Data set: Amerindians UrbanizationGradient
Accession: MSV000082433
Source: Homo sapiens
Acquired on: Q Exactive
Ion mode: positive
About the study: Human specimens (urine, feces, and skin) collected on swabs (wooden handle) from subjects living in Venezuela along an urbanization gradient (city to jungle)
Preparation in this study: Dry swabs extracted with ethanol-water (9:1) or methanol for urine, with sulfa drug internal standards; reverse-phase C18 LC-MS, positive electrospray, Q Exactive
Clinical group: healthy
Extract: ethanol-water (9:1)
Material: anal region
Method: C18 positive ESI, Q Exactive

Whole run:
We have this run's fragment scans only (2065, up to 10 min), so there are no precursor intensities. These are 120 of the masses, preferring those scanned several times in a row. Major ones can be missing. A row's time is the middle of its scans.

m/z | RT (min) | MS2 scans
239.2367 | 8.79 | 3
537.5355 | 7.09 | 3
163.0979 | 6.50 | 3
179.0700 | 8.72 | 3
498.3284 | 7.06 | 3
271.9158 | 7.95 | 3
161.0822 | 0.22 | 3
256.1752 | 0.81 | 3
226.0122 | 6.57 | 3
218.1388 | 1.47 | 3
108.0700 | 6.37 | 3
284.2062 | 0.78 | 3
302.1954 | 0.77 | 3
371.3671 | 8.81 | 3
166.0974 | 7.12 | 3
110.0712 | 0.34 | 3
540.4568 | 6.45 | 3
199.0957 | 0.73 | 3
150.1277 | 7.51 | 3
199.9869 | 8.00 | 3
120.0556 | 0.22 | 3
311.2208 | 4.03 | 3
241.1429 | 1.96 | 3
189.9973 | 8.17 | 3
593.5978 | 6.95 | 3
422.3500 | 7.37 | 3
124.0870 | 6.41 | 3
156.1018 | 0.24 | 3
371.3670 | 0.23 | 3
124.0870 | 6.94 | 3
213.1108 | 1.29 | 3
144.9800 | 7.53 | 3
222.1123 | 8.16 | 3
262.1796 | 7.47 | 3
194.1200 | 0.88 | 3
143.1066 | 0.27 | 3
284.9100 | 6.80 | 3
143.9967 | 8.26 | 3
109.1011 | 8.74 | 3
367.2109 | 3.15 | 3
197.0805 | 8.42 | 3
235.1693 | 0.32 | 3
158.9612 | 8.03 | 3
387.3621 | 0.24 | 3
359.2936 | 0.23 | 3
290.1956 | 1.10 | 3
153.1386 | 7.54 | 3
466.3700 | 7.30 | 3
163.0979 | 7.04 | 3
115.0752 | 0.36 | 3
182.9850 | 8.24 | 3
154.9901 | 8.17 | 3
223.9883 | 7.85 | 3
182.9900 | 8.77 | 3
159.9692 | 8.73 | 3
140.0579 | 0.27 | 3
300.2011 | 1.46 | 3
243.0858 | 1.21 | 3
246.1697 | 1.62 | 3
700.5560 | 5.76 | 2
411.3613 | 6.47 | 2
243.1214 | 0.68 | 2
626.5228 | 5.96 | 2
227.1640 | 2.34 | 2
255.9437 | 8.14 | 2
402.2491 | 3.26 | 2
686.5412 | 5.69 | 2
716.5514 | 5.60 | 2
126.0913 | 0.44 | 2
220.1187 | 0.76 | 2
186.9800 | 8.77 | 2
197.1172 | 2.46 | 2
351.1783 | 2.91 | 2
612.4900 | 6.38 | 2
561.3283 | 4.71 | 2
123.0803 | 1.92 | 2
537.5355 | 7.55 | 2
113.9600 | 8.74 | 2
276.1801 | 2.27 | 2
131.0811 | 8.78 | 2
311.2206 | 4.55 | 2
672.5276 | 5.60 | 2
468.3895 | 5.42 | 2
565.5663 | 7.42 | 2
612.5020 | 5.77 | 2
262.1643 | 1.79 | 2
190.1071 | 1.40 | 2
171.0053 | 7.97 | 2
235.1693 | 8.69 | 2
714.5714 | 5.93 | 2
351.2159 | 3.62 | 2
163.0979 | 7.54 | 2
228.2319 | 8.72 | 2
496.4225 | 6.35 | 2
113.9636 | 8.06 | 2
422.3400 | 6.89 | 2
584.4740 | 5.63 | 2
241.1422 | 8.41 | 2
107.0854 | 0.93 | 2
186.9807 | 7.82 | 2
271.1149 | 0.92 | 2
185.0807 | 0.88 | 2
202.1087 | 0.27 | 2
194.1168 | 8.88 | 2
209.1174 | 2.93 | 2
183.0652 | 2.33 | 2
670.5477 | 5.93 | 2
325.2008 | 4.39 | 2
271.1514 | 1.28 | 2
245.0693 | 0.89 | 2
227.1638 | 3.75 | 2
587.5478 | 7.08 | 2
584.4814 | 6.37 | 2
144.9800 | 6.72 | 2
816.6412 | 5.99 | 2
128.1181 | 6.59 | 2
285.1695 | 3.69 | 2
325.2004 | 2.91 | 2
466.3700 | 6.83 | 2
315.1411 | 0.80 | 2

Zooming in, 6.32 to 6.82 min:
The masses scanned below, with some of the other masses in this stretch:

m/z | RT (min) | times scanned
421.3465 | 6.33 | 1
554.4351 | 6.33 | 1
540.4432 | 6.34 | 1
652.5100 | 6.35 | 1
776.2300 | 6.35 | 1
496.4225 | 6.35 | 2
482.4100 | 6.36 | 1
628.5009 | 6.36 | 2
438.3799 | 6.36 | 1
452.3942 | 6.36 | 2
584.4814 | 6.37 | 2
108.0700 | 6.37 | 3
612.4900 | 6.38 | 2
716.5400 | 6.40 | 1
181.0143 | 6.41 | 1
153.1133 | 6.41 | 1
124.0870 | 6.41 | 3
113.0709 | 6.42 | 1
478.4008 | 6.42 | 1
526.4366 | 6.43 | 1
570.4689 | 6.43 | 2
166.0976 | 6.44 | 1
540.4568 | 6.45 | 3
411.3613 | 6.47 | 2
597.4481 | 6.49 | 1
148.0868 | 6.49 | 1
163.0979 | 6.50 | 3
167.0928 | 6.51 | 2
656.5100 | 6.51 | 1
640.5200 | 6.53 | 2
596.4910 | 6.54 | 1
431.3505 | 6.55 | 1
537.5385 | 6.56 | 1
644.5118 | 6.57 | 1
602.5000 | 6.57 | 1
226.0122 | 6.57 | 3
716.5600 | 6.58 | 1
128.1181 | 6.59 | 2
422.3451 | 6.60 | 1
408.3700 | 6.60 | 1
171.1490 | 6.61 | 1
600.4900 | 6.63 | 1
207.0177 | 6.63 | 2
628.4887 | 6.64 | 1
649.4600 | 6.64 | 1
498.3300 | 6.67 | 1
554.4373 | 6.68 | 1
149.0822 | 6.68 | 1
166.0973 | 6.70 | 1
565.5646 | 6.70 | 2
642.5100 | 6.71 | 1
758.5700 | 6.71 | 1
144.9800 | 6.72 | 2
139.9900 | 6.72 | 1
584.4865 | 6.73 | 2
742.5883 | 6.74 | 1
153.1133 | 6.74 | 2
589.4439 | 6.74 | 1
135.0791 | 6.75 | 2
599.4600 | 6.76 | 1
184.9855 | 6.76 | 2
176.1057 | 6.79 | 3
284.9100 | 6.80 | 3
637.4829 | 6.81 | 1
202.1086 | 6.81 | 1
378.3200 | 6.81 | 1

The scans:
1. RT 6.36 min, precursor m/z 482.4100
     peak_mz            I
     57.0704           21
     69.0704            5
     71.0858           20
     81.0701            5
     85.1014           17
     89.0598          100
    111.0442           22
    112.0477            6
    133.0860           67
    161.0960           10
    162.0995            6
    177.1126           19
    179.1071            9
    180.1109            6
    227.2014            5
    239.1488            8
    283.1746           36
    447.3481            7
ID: Fragments with one fitting formula: 133.0860 C6H13O3+, 111.0442 C6H7O2+, 89.0598 C4H9O2+, 85.1014 C6H13+, 81.0701 C6H9+, 71.0858 C5H11+, 69.0704 C5H9+, 57.0704 C4H9+.

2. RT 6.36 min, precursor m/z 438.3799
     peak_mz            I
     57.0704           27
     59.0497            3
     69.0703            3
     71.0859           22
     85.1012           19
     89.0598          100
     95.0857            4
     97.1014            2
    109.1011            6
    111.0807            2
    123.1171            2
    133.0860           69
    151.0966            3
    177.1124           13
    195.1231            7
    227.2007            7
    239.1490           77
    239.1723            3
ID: Likely formula C23H48O6 ([M+NH4]+, ion C23H52NO6+). Confidence 0.87.
Assigned peaks: 57.0704: C4H9+ | 71.0859: C5H11+ | 85.1012: C6H13+ | 109.1011: C8H13+ | 195.1231: C8H19O5+ | 227.2007: C14H27O2+ | 239.1490: C10H23O6+
Possible structures for C23H48O6 [M+NH4]+ (probability): 0.13 2-[2-[2-[2-(2-tridecoxyethoxy)ethoxy]ethoxy]ethoxy]ethanol, CCCCCCCCCCCCCOCCOCCOCCOCCOCCO | 0.08 CCCCCCCCCCCC(C)OCCOCCOCCOCCOCCO (in silico) | 0.03 CCCCCCCC(CCCCC)OCCOCCOCCOCCOCCO | 0.76 none of these

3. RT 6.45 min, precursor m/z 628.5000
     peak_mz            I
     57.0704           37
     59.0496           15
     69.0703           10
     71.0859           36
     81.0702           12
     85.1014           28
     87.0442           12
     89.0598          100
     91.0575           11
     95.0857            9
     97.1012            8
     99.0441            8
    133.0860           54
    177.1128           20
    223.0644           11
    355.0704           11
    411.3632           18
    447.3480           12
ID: Likely formula C32H66O10 ([M+NH4]+, ion C32H70NO10+). Confidence 0.96.
Assigned peaks: 57.0704: C4H9+ | 59.0496: C3H7O+ | 69.0703: C5H9+ | 71.0859: C5H11+ | 81.0702: C6H9+ | 85.1014: C6H13+ | 87.0442: C4H7O2+ | 89.0598: C4H9O2+ | 95.0857: C7H11+ | 97.1012: C7H13+ | 99.0441: C5H7O2+ | 133.0860: C6H13O3+ | 177.1128: C8H17O4+

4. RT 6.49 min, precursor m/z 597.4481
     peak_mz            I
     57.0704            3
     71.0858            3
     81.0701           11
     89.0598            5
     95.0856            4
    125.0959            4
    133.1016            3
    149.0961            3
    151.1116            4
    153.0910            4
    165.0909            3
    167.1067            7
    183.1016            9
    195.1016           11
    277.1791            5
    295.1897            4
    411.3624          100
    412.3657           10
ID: Fragments with one fitting formula: 81.0701 C6H9+. Candidate ion formulas, none certain: C38H61O5+ 0.12.

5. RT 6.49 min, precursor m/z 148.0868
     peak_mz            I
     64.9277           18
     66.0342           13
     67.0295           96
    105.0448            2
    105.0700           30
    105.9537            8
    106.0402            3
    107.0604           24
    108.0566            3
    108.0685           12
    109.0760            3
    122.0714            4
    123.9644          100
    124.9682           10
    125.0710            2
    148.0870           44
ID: Ion formula probably C8H10N3+.

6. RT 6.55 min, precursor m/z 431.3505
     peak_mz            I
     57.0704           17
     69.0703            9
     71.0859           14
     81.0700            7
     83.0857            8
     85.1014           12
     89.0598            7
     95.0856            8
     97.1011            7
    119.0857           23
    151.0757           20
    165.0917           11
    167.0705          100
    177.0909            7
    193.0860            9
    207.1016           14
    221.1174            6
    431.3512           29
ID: Likely formula C28H46O3 ([M+H]+, ion C28H47O3+). Confidence 0.75.
Assigned peaks: 57.0704: C4H9+ | 69.0703: C5H9+ | 71.0859: C5H11+ | 81.0700: C6H9+ | 83.0857: C6H11+ | 85.1014: C6H13+ | 95.0856: C7H11+ | 97.1011: C7H13+ | 119.0857: C9H11+ | 151.0757: C9H11O2+ | 165.0917: C10H13O2+ | 167.0705: C9H11O3+ | 177.0909: C11H13O2+ | 193.0860: C11H13O3+ | 207.1016: C12H15O3+ | 221.1174: C13H17O3+ | 431.3512: C28H47O3+ precursor
Possible structures for C28H46O3 [M+H]+ (probability): 0.25 CC(=CCC1=C(O)C(C)=C(C)C(=O)C1=O)CCCC(C)CCCC(C)CCCC(C)C | 0.19 CC1=C(C)C2=C(CCC(C)(CCCC(C)CCCC(C)CCCC(C)C)O2)C(=O)C1=O | 0.03 2-hexadecyl-2,7,8-trimethyl-3,4-dihydrochromene-5,6-dione, CCCCCCCCCCCCCCCCC1(C)CCC2=C(O1)C(C)=C(C)C(=O)C2=O | 0.53 none of these

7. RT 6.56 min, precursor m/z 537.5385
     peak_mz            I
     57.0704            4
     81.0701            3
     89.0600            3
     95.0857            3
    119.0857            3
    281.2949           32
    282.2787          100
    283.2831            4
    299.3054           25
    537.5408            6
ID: [M+H]+ of C34H68N2O2; probably N-[2-(hexadecanoylamino)ethyl]hexadecanamide, CCCCCCCCCCCCCCCC(=O)NCCNC(=O)CCCCCCCCCCCCCCC or a near isomer. Confidence 0.71.
Assigned peaks: 281.2949: C18H37N2+ | 282.2787: C18H36NO+ | 299.3054: C18H39N2O+ | 537.5408: C34H69N2O2+ precursor

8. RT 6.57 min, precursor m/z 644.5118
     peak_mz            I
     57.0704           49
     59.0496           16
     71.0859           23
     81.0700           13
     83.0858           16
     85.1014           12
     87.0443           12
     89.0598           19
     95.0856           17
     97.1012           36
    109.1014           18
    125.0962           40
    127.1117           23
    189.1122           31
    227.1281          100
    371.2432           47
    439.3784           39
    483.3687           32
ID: Likely formula C36H66O8 ([M+NH4]+, ion C36H70NO8+). Confidence 1.00. Likely class: Glycerolipids.
Assigned peaks: 57.0704: C4H9+ | 59.0496: C3H7O+ | 71.0859: C5H11+ | 81.0700: C6H9+ | 83.0858: C6H11+ | 85.1014: C6H13+ | 87.0443: C4H7O2+ | 95.0856: C7H11+ | 97.1012: C7H13+ | 109.1014: C8H13+ | 127.1117: C8H15O+ | 189.1122: C9H17O4+ | 227.1281: C12H19O4+ | 371.2432: C20H35O6+ | 439.3784: C27H51O4+ | 483.3687: C28H51O6+

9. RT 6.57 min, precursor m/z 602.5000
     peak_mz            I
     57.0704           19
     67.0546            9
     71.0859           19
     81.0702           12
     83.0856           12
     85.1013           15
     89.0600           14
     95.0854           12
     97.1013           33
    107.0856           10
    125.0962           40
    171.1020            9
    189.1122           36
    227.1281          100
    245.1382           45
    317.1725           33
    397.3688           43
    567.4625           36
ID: Ion formula probably C34H68NO7+.
Assigned peaks: 57.0704: C4H9+ | 67.0546: C5H7+ | 71.0859: C5H11+ | 81.0702: C6H9+ | 83.0856: C6H11+ | 85.1013: C6H13+ | 95.0854: C7H11+ | 97.1013: C7H13+ | 107.0856: C8H11+ | 171.1020: C9H15O3+ | 189.1122: C9H17O4+ | 227.1281: C12H19O4+ | 245.1382: C12H21O5+ | 397.3688: C25H49O3+ | 567.4625: C34H63O6+ (H2O + NH3 lost)

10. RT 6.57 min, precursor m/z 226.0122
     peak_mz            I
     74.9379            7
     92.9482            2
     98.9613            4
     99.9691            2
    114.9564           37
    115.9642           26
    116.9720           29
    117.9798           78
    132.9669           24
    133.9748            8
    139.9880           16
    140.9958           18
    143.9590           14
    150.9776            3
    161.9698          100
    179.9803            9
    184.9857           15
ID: Likely inorganic or metal-containing ion. Confidence 0.80.

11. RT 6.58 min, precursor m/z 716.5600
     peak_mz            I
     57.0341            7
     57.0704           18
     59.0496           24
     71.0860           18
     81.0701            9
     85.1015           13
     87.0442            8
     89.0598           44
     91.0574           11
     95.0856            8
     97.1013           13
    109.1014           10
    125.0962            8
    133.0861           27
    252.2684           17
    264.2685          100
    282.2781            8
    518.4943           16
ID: Fragments with one fitting formula: 133.0861 C6H13O3+, 109.1014 C8H13+, 97.1013 C7H13+, 95.0856 C7H11+, 89.0598 C4H9O2+, 87.0442 C4H7O2+, 85.1015 C6H13+, 81.0701 C6H9+, 71.0860 C5H11+, 59.0496 C3H7O+, 57.0704 C4H9+, 57.0341 C3H5O+.

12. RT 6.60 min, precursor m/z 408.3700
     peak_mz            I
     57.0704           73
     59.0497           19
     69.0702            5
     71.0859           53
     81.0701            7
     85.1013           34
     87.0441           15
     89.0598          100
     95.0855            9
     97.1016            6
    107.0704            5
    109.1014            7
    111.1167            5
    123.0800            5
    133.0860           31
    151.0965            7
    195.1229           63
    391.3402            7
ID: [M+NH4]+ of C22H46O5; a weak lead is 2-[2-[2-(2-tetradecoxyethoxy)ethoxy]ethoxy]ethanol, CCCCCCCCCCCCCCOCCOCCOCCOCCO or something close to it. Confidence 0.67.
Assigned peaks: 57.0704: C4H9+ | 59.0497: C3H7O+ | 69.0702: C5H9+ | 71.0859: C5H11+ | 81.0701: C6H9+ | 85.1013: C6H13+ | 87.0441: C4H7O2+ | 95.0855: C7H11+ | 97.1016: C7H13+ | 107.0704: C4H11O3+ | 109.1014: C8H13+ | 111.1167: C8H15+ | 151.0965: C6H15O4+ | 195.1229: C8H19O5+ | 391.3402: C22H47O5+ (NH3 lost)

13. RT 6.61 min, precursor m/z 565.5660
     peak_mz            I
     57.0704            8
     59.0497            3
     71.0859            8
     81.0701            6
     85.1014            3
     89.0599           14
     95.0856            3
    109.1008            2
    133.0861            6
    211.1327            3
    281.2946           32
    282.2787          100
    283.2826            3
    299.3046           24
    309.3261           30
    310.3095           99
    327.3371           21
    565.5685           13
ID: [M+H]+ of C36H72N2O2; probably N-[2-(hexadecanoylamino)ethyl]octadecanamide, CCCCCCCCCCCCCCCCCC(=O)NCCNC(=O)CCCCCCCCCCCCCCC or a near isomer. Confidence 0.72.
Assigned peaks: 57.0704: C4H9+ | 71.0859: C5H11+ | 81.0701: C6H9+ | 281.2946: C18H37N2+ | 282.2787: C18H36NO+ | 299.3046: C18H39N2O+ | 309.3261: C20H41N2+ | 310.3095: C20H40NO+ | 327.3371: C20H43N2O+ | 565.5685: C36H73N2O2+ precursor

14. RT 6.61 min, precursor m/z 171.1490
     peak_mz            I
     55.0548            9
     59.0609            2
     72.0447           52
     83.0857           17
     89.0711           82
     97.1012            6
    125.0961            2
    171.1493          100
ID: Likely formula C9H18N2O ([M+H]+, ion C9H19N2O+). Confidence 0.89.
Assigned peaks: 55.0548: C4H7+ | 72.0447: C3H6NO+ (C6H13N lost) | 83.0857: C6H11+ (C3H8N2O lost) | 89.0711: C3H9N2O+ (C6H10 lost) | 97.1012: C7H13+ (C2H6N2O lost) | 171.1493: C9H19N2O+ precursor
Possible structures for C9H18N2O [M+H]+ (probability): 0.28 3-Cyclohexyl-1,1-dimethylurea, CN(C)C(=O)NC1CCCCC1 | 0.72 none of these

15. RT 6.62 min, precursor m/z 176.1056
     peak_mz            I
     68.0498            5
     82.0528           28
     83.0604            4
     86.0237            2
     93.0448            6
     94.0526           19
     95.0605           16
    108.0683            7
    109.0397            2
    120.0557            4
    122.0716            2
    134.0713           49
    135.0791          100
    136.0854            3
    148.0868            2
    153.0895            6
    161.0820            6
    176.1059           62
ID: Ion formula probably C9H15NNaO+. Another ion of the same compound would help confirm this.

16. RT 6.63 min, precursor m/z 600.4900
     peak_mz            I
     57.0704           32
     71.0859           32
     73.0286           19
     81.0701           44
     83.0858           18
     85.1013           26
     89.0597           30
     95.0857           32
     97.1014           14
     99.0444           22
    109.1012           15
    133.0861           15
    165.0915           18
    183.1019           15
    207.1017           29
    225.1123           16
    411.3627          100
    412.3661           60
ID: Fragments with one fitting formula: 133.0861 C6H13O3+, 109.1012 C8H13+, 99.0444 C5H7O2+, 97.1014 C7H13+, 95.0857 C7H11+, 89.0597 C4H9O2+, 85.1013 C6H13+, 83.0858 C6H11+, 81.0701 C6H9+, 73.0286 C3H5O2+, 71.0859 C5H11+, 57.0704 C4H9+.

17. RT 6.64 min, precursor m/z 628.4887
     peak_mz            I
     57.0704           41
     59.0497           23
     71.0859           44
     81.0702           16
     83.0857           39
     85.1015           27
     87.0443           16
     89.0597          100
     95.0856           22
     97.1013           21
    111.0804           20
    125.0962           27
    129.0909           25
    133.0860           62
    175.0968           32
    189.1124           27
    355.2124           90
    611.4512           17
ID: Fragments with one fitting formula: 133.0860 C6H13O3+, 97.1013 C7H13+, 95.0856 C7H11+, 89.0597 C4H9O2+, 87.0443 C4H7O2+, 85.1015 C6H13+, 83.0857 C6H11+, 81.0702 C6H9+, 71.0859 C5H11+, 59.0497 C3H7O+, 57.0704 C4H9+.

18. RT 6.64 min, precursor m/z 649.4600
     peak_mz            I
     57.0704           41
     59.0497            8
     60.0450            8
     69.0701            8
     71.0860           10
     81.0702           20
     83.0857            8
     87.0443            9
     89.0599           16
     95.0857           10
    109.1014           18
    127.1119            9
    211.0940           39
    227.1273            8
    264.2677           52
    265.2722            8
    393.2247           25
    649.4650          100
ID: Fragments with one fitting formula: 127.1119 C8H15O+, 109.1014 C8H13+, 95.0857 C7H11+, 89.0599 C4H9O2+, 87.0443 C4H7O2+, 83.0857 C6H11+, 81.0702 C6H9+, 71.0860 C5H11+, 69.0701 C5H9+, 60.0450 C2H6NO+, 59.0497 C3H7O+, 57.0704 C4H9+.

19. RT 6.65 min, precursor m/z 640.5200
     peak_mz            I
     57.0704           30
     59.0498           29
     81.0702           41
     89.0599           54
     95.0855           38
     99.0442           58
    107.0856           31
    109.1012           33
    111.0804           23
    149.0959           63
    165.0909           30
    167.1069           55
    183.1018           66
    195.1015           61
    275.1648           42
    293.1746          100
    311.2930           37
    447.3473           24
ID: Fragments with one fitting formula: 109.1012 C8H13+, 107.0856 C8H11+, 99.0442 C5H7O2+, 95.0855 C7H11+, 89.0599 C4H9O2+, 81.0702 C6H9+, 59.0498 C3H7O+, 57.0704 C4H9+.

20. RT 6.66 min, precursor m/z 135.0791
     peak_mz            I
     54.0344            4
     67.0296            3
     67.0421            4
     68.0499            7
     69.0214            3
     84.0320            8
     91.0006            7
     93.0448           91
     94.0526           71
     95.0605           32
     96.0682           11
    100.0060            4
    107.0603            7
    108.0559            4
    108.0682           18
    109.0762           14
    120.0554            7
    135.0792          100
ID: Neutral losses: HCN to 108.0682. Fragments with one fitting formula: 120.0554 C6H6N3+, 107.0603 C6H7N2+, 95.0605 C5H7N2+, 93.0448 C5H5N2+, 68.0499 C4H6N+.

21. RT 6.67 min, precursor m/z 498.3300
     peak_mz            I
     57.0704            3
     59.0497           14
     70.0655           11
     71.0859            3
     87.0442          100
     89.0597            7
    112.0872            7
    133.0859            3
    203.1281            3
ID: Ion formula probably C23H48NO10+. A better scan would help confirm this. Confidence 0.66.
Assigned peaks: 59.0497: C3H7O+ | 87.0442: C4H7O2+ | 89.0597: C4H9O2+
Possible structures for C23H44O10 [M+NH4]+ (probability): 0.11 CC(COC(C)COC(C)COC(C)COC(C)COC(C)COC(C)COC=O)OC=O (in silico) | 0.89 none of these

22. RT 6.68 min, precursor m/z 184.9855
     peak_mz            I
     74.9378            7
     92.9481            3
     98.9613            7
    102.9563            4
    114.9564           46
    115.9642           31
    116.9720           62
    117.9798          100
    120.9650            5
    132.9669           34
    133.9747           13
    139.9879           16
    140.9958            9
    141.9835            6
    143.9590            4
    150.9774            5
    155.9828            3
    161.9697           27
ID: Likely inorganic or metal-containing ion. Confidence 0.80.

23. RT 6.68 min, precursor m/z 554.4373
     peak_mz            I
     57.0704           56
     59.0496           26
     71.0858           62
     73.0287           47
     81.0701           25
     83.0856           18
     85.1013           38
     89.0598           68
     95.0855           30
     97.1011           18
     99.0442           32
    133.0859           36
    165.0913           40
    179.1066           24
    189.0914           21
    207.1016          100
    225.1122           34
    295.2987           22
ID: Fragments with one fitting formula: 99.0442 C5H7O2+, 97.1011 C7H13+, 95.0855 C7H11+, 89.0598 C4H9O2+, 85.1013 C6H13+, 83.0856 C6H11+, 81.0701 C6H9+, 73.0287 C3H5O2+, 71.0858 C5H11+, 59.0496 C3H7O+, 57.0704 C4H9+.

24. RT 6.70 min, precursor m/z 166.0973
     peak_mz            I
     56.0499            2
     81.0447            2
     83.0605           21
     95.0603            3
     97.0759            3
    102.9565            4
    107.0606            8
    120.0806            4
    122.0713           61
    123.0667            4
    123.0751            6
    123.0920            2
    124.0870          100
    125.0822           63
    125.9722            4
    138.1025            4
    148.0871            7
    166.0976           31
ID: Likely formula C8H11N3O ([M+H]+, ion C8H12N3O+). Confidence 0.88.
Assigned peaks: 83.0605: C4H7N2+ (C4H5NO lost) | 107.0606: C6H7N2+ (C2H5NO lost) | 122.0713: C6H8N3+ (C2H4O lost) | 124.0870: C6H10N3+ (C2H2O lost) | 148.0871: C8H10N3+ (H2O lost) | 166.0976: C8H12N3O+ precursor
Possible structures for C8H11N3O [M+H]+ (probability): 0.05 N-[(2-methylpyrimidin-4-yl)methyl]acetamide, CC(=O)NCc1ccnc(C)n1 | 0.05 CC(=O)Cc1cnc(C)nc1N (in silico) | 0.03 Cc1ncc(CCC=O)c(N)n1 (in silico) | 0.87 none of these

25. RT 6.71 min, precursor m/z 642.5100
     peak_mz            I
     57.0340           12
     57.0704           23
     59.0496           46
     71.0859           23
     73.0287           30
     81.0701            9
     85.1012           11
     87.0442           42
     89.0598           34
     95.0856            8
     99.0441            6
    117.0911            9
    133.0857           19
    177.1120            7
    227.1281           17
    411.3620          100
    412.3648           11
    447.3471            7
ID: Fragments with one fitting formula: 117.0911 C6H13O2+, 99.0441 C5H7O2+, 95.0856 C7H11+, 89.0598 C4H9O2+, 87.0442 C4H7O2+, 85.1012 C6H13+, 81.0701 C6H9+, 73.0287 C3H5O2+, 71.0859 C5H11+, 59.0496 C3H7O+, 57.0704 C4H9+, 57.0340 C3H5O+.

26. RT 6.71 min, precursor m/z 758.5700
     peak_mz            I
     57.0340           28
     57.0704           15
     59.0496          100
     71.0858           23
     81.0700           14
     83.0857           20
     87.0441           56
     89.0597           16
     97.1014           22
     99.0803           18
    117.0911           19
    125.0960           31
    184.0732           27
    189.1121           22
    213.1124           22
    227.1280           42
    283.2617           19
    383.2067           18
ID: Likely formula C42H80NO8P ([M+H]+, ion C42H81NO8P+). A better scan would help confirm this. Confidence 0.83.
Assigned peaks: 57.0340: C3H5O+ | 57.0704: C4H9+ | 59.0496: C3H7O+ | 71.0858: C5H11+ | 81.0700: C6H9+ | 83.0857: C6H11+ | 87.0441: C4H7O2+ | 97.1014: C7H13+ | 99.0803: C6H11O+ | 117.0911: C6H13O2+ | 184.0732: C5H15NO4P+ | 189.1121: C9H17O4+ | 213.1124: C11H17O4+ | 227.1280: C12H19O4+

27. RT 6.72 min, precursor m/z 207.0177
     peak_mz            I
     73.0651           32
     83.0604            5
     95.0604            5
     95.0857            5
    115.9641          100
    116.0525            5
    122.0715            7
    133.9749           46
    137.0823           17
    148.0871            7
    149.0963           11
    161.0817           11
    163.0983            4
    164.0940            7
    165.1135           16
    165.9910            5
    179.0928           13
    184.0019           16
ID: Likely inorganic or metal-containing ion. A better scan would help confirm this. Confidence 0.78.

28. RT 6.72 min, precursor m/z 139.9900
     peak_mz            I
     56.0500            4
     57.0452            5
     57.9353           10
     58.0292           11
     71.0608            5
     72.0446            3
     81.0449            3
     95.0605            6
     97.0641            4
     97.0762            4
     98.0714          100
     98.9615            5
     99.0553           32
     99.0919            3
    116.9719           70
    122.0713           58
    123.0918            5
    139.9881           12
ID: Unassigned.

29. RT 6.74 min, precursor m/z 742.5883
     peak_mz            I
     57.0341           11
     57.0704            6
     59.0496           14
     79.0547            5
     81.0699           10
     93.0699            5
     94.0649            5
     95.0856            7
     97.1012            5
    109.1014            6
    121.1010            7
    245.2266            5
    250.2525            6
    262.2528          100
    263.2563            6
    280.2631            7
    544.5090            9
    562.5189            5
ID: Fragments with one fitting formula: 109.1014 C8H13+, 97.1012 C7H13+, 95.0856 C7H11+, 81.0699 C6H9+, 79.0547 C6H7+, 59.0496 C3H7O+, 57.0704 C4H9+, 57.0341 C3H5O+.

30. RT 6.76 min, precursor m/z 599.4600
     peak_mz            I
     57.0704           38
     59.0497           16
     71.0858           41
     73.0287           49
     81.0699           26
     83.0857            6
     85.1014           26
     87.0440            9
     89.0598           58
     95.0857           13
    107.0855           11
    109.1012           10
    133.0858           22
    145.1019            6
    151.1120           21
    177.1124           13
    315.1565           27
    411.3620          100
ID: Fragments with one fitting formula: 151.1120 C10H15O+, 145.1019 C11H13+, 109.1012 C8H13+, 107.0855 C8H11+, 95.0857 C7H11+, 89.0598 C4H9O2+, 87.0440 C4H7O2+, 85.1014 C6H13+, 83.0857 C6H11+, 81.0699 C6H9+, 73.0287 C3H5O2+, 71.0858 C5H11+, 59.0497 C3H7O+, 57.0704 C4H9+.

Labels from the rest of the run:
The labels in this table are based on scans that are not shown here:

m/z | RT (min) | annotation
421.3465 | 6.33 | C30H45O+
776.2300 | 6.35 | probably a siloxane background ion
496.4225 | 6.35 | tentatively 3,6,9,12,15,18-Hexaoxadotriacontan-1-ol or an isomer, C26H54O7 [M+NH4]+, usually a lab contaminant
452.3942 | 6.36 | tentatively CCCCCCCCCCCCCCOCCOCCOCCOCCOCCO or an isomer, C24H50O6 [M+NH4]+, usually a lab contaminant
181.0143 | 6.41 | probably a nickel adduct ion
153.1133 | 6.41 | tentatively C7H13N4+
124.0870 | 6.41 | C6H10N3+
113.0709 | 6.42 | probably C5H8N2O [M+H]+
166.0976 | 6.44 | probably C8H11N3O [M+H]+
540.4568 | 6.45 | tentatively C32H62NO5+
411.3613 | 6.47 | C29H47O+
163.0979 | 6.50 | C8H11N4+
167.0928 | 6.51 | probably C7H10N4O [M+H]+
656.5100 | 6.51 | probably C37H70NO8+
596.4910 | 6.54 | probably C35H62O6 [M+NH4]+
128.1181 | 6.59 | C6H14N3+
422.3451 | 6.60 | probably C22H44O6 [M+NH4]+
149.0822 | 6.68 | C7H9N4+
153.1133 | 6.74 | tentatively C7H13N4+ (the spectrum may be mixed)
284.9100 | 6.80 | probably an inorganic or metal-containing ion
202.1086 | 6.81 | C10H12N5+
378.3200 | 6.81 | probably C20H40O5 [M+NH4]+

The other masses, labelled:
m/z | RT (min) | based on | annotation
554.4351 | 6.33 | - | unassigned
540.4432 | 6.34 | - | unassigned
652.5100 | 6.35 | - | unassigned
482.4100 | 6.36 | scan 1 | unassigned
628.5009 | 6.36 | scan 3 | probably C32H66O10 [M+NH4]+
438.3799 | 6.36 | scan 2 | probably C23H48O6 [M+NH4]+
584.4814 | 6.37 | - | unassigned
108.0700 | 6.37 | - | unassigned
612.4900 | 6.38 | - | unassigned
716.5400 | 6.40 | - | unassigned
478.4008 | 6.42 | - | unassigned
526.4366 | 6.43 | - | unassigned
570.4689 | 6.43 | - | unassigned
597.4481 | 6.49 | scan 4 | unassigned
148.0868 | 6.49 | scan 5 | tentatively C8H10N3+
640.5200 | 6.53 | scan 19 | unassigned
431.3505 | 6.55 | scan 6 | probably C28H46O3 [M+H]+
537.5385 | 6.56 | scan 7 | likely N-[2-(hexadecanoylamino)ethyl]hexadecanamide or an isomer, C34H68N2O2 [M+H]+, usually a lab contaminant
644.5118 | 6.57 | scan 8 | probably C36H66O8 [M+NH4]+
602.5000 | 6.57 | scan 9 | tentatively C34H68NO7+
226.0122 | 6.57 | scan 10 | probably an inorganic or metal-containing ion
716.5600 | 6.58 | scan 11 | unassigned
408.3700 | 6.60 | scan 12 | tentatively 2-[2-[2-(2-tetradecoxyethoxy)ethoxy]ethoxy]ethanol or an isomer, C22H46O5 [M+NH4]+, usually a lab contaminant
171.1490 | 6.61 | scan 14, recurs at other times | probably C9H18N2O [M+H]+ (perhaps background, or a peak's tail)
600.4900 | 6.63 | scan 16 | unassigned
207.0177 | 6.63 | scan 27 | probably an inorganic or metal-containing ion
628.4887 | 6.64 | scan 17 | unassigned
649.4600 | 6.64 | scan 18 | unassigned
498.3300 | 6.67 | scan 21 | tentatively C23H48NO10+
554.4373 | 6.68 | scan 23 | unassigned
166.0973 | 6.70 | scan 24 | probably C8H11N3O [M+H]+
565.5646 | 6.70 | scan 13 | likely N-[2-(hexadecanoylamino)ethyl]octadecanamide or an isomer, C36H72N2O2 [M+H]+, usually a lab contaminant
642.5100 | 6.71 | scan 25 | unassigned
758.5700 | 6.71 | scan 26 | probably C42H80NO8P [M+H]+
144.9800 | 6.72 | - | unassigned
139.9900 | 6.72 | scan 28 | unassigned
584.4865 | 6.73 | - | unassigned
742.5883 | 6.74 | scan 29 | unassigned
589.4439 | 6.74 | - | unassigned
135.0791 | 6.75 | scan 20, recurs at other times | unassigned (perhaps background, or a peak's tail)
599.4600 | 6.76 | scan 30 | unassigned
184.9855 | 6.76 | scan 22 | probably an inorganic or metal-containing ion
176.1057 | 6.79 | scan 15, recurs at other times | tentatively C9H15NNaO+ (perhaps background, or a peak's tail)
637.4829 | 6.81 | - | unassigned